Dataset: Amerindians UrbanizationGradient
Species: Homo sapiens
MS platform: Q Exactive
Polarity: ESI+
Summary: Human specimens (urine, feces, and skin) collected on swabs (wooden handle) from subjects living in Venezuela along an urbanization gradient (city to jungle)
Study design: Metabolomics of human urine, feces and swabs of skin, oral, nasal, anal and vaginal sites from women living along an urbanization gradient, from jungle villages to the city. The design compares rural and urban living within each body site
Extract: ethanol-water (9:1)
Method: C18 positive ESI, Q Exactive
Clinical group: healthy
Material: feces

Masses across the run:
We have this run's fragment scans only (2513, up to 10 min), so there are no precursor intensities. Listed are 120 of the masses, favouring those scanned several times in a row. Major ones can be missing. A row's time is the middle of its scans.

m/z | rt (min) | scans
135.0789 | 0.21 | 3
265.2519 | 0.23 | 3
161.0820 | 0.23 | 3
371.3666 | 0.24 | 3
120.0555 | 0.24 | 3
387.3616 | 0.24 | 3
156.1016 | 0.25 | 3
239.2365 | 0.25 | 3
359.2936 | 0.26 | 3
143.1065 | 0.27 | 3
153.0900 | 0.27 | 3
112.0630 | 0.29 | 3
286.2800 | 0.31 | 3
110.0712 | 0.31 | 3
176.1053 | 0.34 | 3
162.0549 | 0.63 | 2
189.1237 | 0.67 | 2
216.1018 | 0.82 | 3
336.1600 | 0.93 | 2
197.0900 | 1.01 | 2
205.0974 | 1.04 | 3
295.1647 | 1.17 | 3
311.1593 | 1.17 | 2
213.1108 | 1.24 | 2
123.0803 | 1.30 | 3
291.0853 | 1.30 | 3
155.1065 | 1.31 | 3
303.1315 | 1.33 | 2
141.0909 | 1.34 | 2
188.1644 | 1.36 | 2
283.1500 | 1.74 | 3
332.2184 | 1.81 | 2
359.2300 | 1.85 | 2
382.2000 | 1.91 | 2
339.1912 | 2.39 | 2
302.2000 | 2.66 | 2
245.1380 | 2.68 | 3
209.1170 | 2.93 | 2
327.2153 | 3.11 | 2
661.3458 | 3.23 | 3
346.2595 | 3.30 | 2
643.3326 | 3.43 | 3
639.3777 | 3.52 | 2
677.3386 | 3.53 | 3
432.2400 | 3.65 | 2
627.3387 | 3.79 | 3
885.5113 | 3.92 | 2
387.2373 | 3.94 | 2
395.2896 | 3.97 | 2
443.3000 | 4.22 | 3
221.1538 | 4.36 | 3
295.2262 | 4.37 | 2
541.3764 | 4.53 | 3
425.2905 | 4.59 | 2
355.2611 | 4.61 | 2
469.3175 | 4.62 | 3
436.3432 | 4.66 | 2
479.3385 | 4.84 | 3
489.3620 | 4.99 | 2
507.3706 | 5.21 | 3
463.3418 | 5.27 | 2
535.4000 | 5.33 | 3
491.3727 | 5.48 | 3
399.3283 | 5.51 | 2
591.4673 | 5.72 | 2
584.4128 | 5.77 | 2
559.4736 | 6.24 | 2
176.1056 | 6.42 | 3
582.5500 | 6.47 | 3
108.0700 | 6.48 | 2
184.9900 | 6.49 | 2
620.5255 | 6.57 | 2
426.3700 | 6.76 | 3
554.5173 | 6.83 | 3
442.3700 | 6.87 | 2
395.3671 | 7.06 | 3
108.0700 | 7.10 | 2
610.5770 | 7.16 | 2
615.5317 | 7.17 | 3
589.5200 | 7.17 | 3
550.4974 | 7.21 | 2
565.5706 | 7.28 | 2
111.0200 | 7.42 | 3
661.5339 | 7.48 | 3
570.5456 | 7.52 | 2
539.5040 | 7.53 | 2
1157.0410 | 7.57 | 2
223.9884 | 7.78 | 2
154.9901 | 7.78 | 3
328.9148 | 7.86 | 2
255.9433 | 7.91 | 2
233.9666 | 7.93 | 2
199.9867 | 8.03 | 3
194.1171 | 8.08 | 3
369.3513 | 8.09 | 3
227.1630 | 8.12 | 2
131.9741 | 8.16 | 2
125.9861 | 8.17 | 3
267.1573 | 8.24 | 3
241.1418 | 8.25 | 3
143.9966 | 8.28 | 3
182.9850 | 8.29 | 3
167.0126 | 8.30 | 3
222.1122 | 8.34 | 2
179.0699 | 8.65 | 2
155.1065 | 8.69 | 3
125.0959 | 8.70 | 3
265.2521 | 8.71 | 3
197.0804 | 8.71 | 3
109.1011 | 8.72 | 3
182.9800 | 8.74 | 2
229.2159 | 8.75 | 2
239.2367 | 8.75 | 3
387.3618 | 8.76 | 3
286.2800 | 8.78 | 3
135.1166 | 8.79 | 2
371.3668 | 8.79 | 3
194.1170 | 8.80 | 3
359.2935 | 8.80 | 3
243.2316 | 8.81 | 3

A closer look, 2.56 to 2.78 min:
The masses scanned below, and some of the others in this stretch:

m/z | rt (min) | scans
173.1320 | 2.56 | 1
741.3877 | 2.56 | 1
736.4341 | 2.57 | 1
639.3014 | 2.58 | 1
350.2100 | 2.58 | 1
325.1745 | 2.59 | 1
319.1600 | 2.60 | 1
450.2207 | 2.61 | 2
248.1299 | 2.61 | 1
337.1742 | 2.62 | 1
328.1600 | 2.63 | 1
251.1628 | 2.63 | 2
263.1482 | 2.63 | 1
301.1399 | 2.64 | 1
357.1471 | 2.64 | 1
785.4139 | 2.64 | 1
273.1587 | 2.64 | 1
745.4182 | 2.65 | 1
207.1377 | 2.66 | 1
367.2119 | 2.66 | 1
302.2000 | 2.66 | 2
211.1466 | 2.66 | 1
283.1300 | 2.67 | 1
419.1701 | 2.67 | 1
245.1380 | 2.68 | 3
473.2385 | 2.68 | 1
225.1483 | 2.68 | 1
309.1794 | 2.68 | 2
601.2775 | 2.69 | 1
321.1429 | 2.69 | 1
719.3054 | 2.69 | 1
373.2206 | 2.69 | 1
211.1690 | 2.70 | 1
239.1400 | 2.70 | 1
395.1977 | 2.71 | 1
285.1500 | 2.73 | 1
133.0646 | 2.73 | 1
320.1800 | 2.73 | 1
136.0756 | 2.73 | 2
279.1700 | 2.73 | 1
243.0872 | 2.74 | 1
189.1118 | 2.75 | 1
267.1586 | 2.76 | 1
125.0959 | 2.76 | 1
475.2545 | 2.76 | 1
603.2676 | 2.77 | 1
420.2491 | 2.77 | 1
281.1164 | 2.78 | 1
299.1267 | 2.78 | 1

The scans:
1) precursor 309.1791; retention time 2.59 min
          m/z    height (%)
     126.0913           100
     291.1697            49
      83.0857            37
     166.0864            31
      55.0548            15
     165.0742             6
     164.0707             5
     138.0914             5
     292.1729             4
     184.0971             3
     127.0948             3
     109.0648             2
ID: Ion formula probably C16H25N2O4+. A better scan would help confirm this. Estimated probability 0.74.
Peaks:
55.0548 C4H7+
83.0857 C6H11+
126.0913 C7H12NO+
138.0914 C8H12NO+
164.0707 C9H10NO2+
166.0864 C9H12NO2+
291.1697 C16H23N2O3+ loss of H2O

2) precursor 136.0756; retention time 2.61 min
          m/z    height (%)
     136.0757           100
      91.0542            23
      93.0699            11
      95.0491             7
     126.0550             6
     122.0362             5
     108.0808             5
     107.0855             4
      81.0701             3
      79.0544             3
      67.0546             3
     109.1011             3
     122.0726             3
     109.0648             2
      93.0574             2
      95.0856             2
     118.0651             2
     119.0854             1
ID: The ion is C8H10NO+. Estimated probability 1.00.
Peaks:
67.0546 C5H7+ loss of C3H3NO
79.0544 C6H7+ loss of C2H3NO
81.0701 C6H9+ loss of C2HNO
91.0542 C7H7+ loss of CH3NO
93.0699 C7H9+ loss of HNCO
95.0491 C6H7O+ loss of C2H3N
108.0808 C7H10N+ loss of CO
109.0648 C7H9O+ loss of HCN
118.0651 C8H8N+ loss of H2O
136.0757 precursor

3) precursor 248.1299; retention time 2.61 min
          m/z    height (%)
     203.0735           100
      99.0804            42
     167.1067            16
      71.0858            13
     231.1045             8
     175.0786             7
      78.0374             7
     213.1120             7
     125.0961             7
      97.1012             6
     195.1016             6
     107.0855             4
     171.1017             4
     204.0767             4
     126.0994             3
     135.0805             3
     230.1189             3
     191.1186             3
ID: Candidate ion formulas, none certain: C11H22NO3S+, score 0.80. The first would be C11H21NO3S as [M+H]+. Assuming C11H22NO3S+: assigned product ions: 231.1045 C11H19O3S+, 203.0735 C9H15O3S+, 175.0786 C8H15O2S+, 171.1017 C9H15O3+, 167.1067 C10H15O2+, 125.0961 C8H13O+, 107.0855 C8H11+, 99.0804 C6H11O+, 97.1012 C7H13+, 78.0374 C2H8NS+, 71.0858 C5H11+. Precursor loses C2H7N to 203.0735.

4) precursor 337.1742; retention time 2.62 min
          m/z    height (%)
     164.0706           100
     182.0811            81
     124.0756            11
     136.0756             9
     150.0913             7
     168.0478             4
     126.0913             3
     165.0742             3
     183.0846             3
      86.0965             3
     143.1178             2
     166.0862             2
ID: Ion formula probably C17H25N2O5+. A better scan would help confirm this. Estimated probability 0.89.
Peaks:
124.0756 C7H10NO+
136.0756 C8H10NO+
150.0913 C9H12NO+
164.0706 C9H10NO2+
182.0811 C9H12NO3+

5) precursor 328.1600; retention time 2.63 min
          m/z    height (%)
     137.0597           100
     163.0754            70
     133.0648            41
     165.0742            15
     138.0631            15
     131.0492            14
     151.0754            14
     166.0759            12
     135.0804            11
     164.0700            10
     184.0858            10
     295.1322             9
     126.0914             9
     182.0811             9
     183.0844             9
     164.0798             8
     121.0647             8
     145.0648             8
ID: Candidate ion formulas, none certain: C12H26NO9+, score 0.23.

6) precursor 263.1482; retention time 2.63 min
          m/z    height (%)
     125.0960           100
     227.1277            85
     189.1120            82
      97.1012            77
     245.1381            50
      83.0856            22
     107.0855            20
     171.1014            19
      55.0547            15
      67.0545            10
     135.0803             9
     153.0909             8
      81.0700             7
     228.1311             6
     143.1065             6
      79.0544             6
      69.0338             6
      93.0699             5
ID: Likely the lipid MG 9:1;O2 (C12H22O6, [M+H]+). Estimated probability 0.78.
Peaks:
55.0547 C4H7+
67.0545 C5H7+
69.0338 C4H5O+
79.0544 C6H7+
81.0700 C6H9+
83.0856 C6H11+
93.0699 C7H9+
97.1012 C7H13+
107.0855 C8H11+
125.0960 C8H13O+
135.0803 C9H11O+
143.1065 C8H15O2+
153.0909 C9H13O2+
171.1014 C9H15O3+ loss of C3H8O3
189.1120 C9H17O4+ loss of C3H6O2
227.1277 C12H19O4+ loss of 2 H2O
245.1381 C12H21O5+ loss of H2O

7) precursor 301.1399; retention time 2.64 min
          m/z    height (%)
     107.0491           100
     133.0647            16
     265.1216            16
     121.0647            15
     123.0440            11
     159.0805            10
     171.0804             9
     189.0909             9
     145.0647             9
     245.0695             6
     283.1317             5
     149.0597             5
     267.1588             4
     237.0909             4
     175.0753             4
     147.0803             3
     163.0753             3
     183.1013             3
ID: Ion formula probably C16H22NaO4+. This ion alone may not settle the call. Estimated probability 0.89.
Peaks:
107.0491 C7H7O+
121.0647 C8H9O+
123.0440 C7H7O2+
133.0647 C9H9O+
145.0647 C10H9O+
149.0597 C9H9O2+
159.0805 C11H11O+
171.0804 C12H11O+
189.0909 C12H13O2+
283.1317 C16H20NaO3+ loss of H2O

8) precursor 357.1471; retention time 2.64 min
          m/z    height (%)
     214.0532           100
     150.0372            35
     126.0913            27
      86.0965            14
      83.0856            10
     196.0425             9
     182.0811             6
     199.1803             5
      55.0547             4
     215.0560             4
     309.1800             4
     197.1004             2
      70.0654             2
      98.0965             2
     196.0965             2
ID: Candidate ion formulas, none certain: C16H25N2O5S+, score 0.17. Small ions: 86.0965 C5H12N+, 83.0856 C6H11+.

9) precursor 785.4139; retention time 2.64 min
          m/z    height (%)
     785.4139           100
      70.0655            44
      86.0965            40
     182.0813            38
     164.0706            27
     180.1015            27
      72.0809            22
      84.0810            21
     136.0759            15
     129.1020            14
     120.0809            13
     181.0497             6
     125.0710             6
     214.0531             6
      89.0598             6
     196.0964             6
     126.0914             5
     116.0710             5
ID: Small ions: 120.0809 C8H10N+, 116.0710 C5H10NO2+, 89.0598 C4H9O2+, 86.0965 C5H12N+, 84.0810 C5H10N+, 72.0809 C4H10N+, 70.0655 C4H8N+. Often a marker: 120.0809 (phenylalanine immonium), 86.0965 (leucine or isoleucine immonium), 84.0810 (lysine or pipecolate immonium); isomers are possible.

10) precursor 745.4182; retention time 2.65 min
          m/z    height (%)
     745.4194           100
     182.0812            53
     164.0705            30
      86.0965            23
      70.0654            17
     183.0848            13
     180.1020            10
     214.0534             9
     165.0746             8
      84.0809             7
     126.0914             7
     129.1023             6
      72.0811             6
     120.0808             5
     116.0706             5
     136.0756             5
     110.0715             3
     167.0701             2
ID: Small ions: 120.0808 C8H10N+, 116.0706 C5H10NO2+, 86.0965 C5H12N+, 84.0809 C5H10N+, 72.0811 C4H10N+, 70.0654 C4H8N+. Often a marker: 86.0965 (leucine or isoleucine immonium), 70.0654 (proline immonium); isomers are possible.

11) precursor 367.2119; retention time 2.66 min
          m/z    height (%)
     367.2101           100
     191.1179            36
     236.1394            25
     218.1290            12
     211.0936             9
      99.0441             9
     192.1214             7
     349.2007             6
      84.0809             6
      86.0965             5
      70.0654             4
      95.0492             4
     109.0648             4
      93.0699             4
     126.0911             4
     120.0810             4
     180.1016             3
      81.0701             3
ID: Candidate ion formulas, none certain: C21H27N4O2+, score 0.23. Precursor loses H2O to 349.2007. Small ions: 120.0810 C8H10N+, 93.0699 C7H9+, 86.0965 C5H12N+, 84.0809 C5H10N+, 81.0701 C6H9+, 70.0654 C4H8N+. Often a marker: 84.0809 (lysine or pipecolate immonium); isomers are possible.

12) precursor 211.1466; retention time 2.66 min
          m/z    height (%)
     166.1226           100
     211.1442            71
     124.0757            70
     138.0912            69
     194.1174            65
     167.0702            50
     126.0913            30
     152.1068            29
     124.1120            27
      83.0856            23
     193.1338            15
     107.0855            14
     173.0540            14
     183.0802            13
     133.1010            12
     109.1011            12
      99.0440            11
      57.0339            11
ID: Small ions: 109.1011 C8H13+, 107.0855 C8H11+, 83.0856 C6H11+.

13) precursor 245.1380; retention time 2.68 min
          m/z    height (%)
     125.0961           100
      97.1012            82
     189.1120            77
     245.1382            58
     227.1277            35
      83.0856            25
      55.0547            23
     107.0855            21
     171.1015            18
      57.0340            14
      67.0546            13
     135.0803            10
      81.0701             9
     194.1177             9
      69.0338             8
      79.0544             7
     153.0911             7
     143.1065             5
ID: Appears at about the same time as scan 6, and together they fit one molecule, C12H22O6, as [M+H]+ there and [M+H-H2O]+ here. So this ion is probably C12H21O5+.
Peaks:
55.0547 C4H7+
57.0340 C3H5O+
67.0546 C5H7+
69.0338 C4H5O+
79.0544 C6H7+
81.0701 C6H9+
83.0856 C6H11+
97.1012 C7H13+
107.0855 C8H11+
125.0961 C8H13O+
135.0803 C9H11O+
153.0911 C9H13O2+ loss of C3H8O3
171.1015 C9H15O3+ loss of C3H6O2
189.1120 C9H17O4+ loss of C3H4O
245.1382 precursor

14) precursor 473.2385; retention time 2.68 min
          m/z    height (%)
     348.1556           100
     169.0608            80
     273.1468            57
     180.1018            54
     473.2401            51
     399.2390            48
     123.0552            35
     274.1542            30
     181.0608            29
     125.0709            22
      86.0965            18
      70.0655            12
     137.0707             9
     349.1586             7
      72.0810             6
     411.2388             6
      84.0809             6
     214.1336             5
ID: Ion C24H33N4O6+, likely [M+H]+ of C24H32N4O6; structure open. A better scan would help confirm this. Estimated probability 0.79.
Peaks:
70.0655 C4H8N+
72.0810 C4H10N+
84.0809 C5H10N+
86.0965 C5H12N+
123.0552 C6H7N2O+
125.0709 C6H9N2O+
137.0707 C7H9N2O+
169.0608 C7H9N2O3+
180.1018 C10H14NO2+
181.0608 C8H9N2O3+
214.1336 C13H16N3+
274.1542 C15H20N3O2+
348.1556 C17H22N3O5+
399.2390 C22H31N4O3+ loss of C2H2O3
411.2388 C23H31N4O3+ loss of CH2O3
473.2401 precursor

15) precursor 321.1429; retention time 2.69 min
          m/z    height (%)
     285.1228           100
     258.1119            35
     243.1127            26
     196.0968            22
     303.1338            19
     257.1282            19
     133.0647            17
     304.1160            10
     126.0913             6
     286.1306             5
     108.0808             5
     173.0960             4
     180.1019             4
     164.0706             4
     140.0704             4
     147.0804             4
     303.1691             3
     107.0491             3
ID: Ion formula probably C16H21N2O5+. Estimated probability 0.81.
Peaks:
108.0808 C7H10N+
126.0913 C7H12NO+
133.0647 C9H9O+
173.0960 C12H13O+
180.1019 C10H14NO2+
196.0968 C10H14NO3+
243.1127 C14H15N2O2+ loss of C2H6O3
257.1282 C15H17N2O2+ loss of CH2O2 + H2O
258.1119 C15H16NO3+ loss of CH5NO2
285.1228 C16H17N2O3+ loss of 2 H2O
303.1338 C16H19N2O4+ loss of H2O
304.1160 C16H18NO5+ loss of NH3

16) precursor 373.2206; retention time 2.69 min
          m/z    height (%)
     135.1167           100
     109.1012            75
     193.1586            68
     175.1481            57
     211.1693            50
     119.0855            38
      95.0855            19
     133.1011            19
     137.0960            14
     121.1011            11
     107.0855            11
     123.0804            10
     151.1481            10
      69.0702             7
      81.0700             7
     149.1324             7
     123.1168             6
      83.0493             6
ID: Ion C19H33O7+, likely [M+H]+ of C19H32O7; structure open. Estimated probability 0.98. Likely class: Fatty Acyls.
Candidates for C19H32O7 [M+H]+, with the chance of each:
12% CC1=CC(=O)CC(C)(C)C1CCC(C)OC1OC(CO)C(O)C(O)C1O
88% not listed
Peaks:
69.0702 C5H9+
81.0700 C6H9+
83.0493 C5H7O+
95.0855 C7H11+
107.0855 C8H11+
109.1012 C8H13+
119.0855 C9H11+
123.0804 C8H11O+
123.1168 C9H15+
137.0960 C9H13O+
149.1324 C11H17+
151.1481 C11H19+
175.1481 C13H19+
193.1586 C13H21O+
211.1693 C13H23O2+

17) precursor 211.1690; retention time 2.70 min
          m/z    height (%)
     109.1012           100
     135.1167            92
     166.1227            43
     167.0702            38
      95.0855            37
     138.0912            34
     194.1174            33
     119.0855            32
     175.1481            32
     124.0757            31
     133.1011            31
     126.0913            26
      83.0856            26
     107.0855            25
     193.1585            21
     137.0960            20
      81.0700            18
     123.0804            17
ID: Ion C13H23O2+, likely [M+H]+ of C13H22O2; structure open. Estimated probability 0.80.
Peaks:
81.0700 C6H9+
83.0856 C6H11+
95.0855 C7H11+
107.0855 C8H11+
109.1012 C8H13+
123.0804 C8H11O+ loss of C5H12O
137.0960 C9H13O+ loss of C4H10O
175.1481 C13H19+ loss of 2 H2O
193.1585 C13H21O+ loss of H2O

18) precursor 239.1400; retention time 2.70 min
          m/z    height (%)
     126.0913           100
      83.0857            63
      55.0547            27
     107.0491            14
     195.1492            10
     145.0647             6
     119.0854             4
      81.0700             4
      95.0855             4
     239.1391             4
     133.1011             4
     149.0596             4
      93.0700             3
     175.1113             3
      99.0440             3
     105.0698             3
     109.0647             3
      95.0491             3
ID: Ion C12H19N2O3+, likely [M+H]+ of C12H18N2O3; structure open. Estimated probability 0.87.
Peaks:
55.0547 C4H7+
81.0700 C6H9+
83.0857 C6H11+
95.0855 C7H11+
107.0491 C7H7O+
119.0854 C9H11+
126.0913 C7H12NO+
145.0647 C10H9O+
195.1492 C11H19N2O+ loss of CO2
239.1391 precursor

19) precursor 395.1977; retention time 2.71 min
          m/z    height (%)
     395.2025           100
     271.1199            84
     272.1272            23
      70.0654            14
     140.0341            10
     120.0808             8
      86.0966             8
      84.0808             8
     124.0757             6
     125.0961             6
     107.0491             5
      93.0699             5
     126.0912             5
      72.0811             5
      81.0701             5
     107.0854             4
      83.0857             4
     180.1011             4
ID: Candidate ion formulas, none certain: C23H27N2O4+, score 0.13. Small ions: 140.0341 C6H6NO3+, 120.0808 C8H10N+, 107.0854 C8H11+, 93.0699 C7H9+, 86.0966 C5H12N+, 84.0808 C5H10N+, 83.0857 C6H11+, 81.0701 C6H9+, 72.0811 C4H10N+, 70.0654 C4H8N+. Often a marker: 70.0654 (proline immonium); isomers are possible.

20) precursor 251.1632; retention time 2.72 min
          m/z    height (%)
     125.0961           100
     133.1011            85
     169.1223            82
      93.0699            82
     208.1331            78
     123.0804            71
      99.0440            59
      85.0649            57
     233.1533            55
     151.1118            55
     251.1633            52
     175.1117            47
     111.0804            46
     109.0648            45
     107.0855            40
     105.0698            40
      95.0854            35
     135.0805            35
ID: The ion is C15H23O3+. Estimated probability 1.00.
Peaks:
85.0649 C5H9O+
93.0699 C7H9+
95.0854 C7H11+
99.0440 C5H7O2+
105.0698 C8H9+
107.0855 C8H11+
109.0648 C7H9O+
111.0804 C7H11O+
123.0804 C8H11O+
125.0961 C8H13O+
135.0805 C9H11O+
151.1118 C10H15O+
169.1223 C10H17O2+ loss of C5H6O
175.1117 C12H15O+ loss of C3H8O2
233.1533 C15H21O2+ loss of H2O
251.1633 precursor

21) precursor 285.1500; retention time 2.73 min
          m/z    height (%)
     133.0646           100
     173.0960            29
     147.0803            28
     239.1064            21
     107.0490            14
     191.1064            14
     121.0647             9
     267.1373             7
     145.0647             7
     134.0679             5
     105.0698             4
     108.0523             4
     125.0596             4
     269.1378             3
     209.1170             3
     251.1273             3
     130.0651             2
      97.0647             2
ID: Ion C18H21O3+, likely [M+H]+ of C18H20O3; structure open. Estimated probability 0.85.
Candidates, with the chance of each:
7% CC1c2cc(CCCO)ccc2OC1c1ccc(O)cc1 as [M+H]+
5% Enterodiol, OCC(Cc1cccc(O)c1)C(CO)Cc1cccc(O)c1 as [M+H-H2O]+
88% not listed
Peaks:
105.0698 C8H9+
107.0490 C7H7O+
121.0647 C8H9O+
133.0646 C9H9O+
145.0647 C10H9O+
147.0803 C10H11O+
173.0960 C12H13O+
191.1064 C12H15O2+ loss of C6H6O
239.1064 C16H15O2+ loss of C2H6O
267.1373 C18H19O2+ loss of H2O

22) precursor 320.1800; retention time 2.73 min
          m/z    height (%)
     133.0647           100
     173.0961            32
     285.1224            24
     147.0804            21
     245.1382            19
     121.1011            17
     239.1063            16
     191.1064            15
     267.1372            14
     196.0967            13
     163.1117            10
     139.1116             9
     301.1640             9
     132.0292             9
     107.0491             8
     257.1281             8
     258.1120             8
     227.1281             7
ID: Ion formula probably C13H26N3O6+. This spectrum alone may not be enough to confirm it. Estimated probability 0.53.
Peaks:
107.0491 C7H7O+
132.0292 C4H6NO4+
133.0647 C9H9O+
139.1116 C9H15O+
147.0804 C10H11O+
163.1117 C11H15O+
173.0961 C12H13O+
191.1064 C12H15O2+
196.0967 C10H14NO3+
227.1281 C12H19O4+ loss of CH7N3O2
245.1382 C12H21O5+ loss of CH5N3O

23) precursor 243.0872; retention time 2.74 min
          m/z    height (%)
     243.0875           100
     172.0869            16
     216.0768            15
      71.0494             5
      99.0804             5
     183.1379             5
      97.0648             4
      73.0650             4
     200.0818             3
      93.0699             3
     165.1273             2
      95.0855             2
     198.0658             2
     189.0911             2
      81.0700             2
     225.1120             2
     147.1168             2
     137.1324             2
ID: [M+H]+ of C12H10N4O2, probably lumichrome, Cc1cc2nc3[nH]c(=O)[nH]c(=O)c3nc2cc1C. Estimated probability 0.80. Likely class: Pteridines and derivatives.
Candidates for C12H10N4O2 [M+H]+, with the chance of each:
80% lumichrome, Cc1cc2nc3[nH]c(=O)[nH]c(=O)c3nc2cc1C
4% 6,9-dimethyl-1H-benzo[g]pteridine-2,4-dione, Cc1ccc(C)c2nc3c(=O)[nH]c(=O)[nH]c3nc12
4% 1,8-dimethylbenzo[g]pteridine-2,4-dione, Cc1ccc2nc3c(=O)[nH]c(=O)n(C)c3nc2c1
12% not listed
Peaks:
71.0494 C4H7O+
172.0869 C10H10N3+ loss of C2HNO2
189.0911 C10H11N3O+•
198.0658 C11H8N3O+ loss of CH3NO
200.0818 C11H10N3O+ loss of HNCO
216.0768 C11H10N3O2+ loss of HCN
243.0875 precursor

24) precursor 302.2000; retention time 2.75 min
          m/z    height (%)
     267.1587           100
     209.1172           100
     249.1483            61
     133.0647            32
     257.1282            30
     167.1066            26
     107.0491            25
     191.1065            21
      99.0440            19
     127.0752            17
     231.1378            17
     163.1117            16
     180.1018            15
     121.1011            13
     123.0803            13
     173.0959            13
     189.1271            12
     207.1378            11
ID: No confident match or formula.

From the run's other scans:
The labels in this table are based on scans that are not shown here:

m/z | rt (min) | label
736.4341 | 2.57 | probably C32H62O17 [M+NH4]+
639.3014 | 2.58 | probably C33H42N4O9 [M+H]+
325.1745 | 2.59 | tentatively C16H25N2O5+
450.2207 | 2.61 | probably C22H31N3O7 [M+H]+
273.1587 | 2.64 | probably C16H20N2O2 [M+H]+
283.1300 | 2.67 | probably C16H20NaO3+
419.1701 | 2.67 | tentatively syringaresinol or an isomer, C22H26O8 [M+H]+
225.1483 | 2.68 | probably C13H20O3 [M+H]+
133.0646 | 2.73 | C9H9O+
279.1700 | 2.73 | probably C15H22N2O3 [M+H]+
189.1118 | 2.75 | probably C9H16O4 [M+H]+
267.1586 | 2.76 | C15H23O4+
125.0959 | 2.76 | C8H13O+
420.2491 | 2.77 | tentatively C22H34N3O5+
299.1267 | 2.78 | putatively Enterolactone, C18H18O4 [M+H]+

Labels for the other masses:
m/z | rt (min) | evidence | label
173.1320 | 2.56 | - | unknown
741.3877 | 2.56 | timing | probably [M+Na]+ of the molecule that gives 736.4341 (C32H62O17)
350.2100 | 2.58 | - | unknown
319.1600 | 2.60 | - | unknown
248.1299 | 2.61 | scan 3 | unknown
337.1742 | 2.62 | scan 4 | tentatively C17H25N2O5+
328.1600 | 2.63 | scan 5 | unknown
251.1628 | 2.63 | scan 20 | C15H23O3+
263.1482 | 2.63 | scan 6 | likely MG 9:1;O2, C12H22O6 [M+H]+
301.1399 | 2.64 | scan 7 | tentatively C16H22NaO4+
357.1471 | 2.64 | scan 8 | unknown
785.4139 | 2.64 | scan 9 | unknown
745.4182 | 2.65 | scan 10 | unknown
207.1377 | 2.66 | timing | probably [M+H-H2O]+ of the molecule that gives 225.1483 (C13H20O3)
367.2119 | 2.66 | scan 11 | unknown
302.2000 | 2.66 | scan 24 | unknown
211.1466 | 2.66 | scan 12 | unknown
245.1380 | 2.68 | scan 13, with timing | probably [M+H-H2O]+ of the molecule that gives 263.1482 (likely MG 9:1;O2)
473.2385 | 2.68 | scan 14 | probably C24H32N4O6 [M+H]+
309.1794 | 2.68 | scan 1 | tentatively C16H25N2O4+
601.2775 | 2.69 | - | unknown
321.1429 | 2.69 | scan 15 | tentatively C16H21N2O5+
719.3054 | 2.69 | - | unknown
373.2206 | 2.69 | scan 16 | probably C19H32O7 [M+H]+
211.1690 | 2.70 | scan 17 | probably C13H22O2 [M+H]+
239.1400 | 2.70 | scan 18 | probably C12H18N2O3 [M+H]+
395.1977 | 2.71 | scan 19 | unknown
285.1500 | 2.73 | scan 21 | probably C18H20O3 [M+H]+
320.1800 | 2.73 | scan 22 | tentatively C13H26N3O6+
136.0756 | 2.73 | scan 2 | C8H10NO+
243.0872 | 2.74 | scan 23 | likely lumichrome, C12H10N4O2 [M+H]+
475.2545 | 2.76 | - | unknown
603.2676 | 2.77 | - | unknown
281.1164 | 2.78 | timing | probably [M+H-H2O]+ of the molecule that gives 299.1267 (putatively Enterolactone)

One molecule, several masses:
- At 2.57 min, 2 masses probably come from one molecule, C32H62O17: 736.4341 [M+NH4]+ and 741.3877 [M+Na]+.
- At 2.63 min, 2 masses probably come from one molecule, likely MG 9:1;O2 (C12H22O6): 263.1482 [M+H]+ and 245.1380 [M+H-H2O]+.
- At 2.68 min, 2 masses probably come from one molecule, C13H20O3: 225.1483 [M+H]+ and 207.1377 [M+H-H2O]+.
- At 2.78 min, 2 masses probably come from one molecule, putatively Enterolactone (C18H18O4): 299.1267 [M+H]+ and 281.1164 [M+H-H2O]+.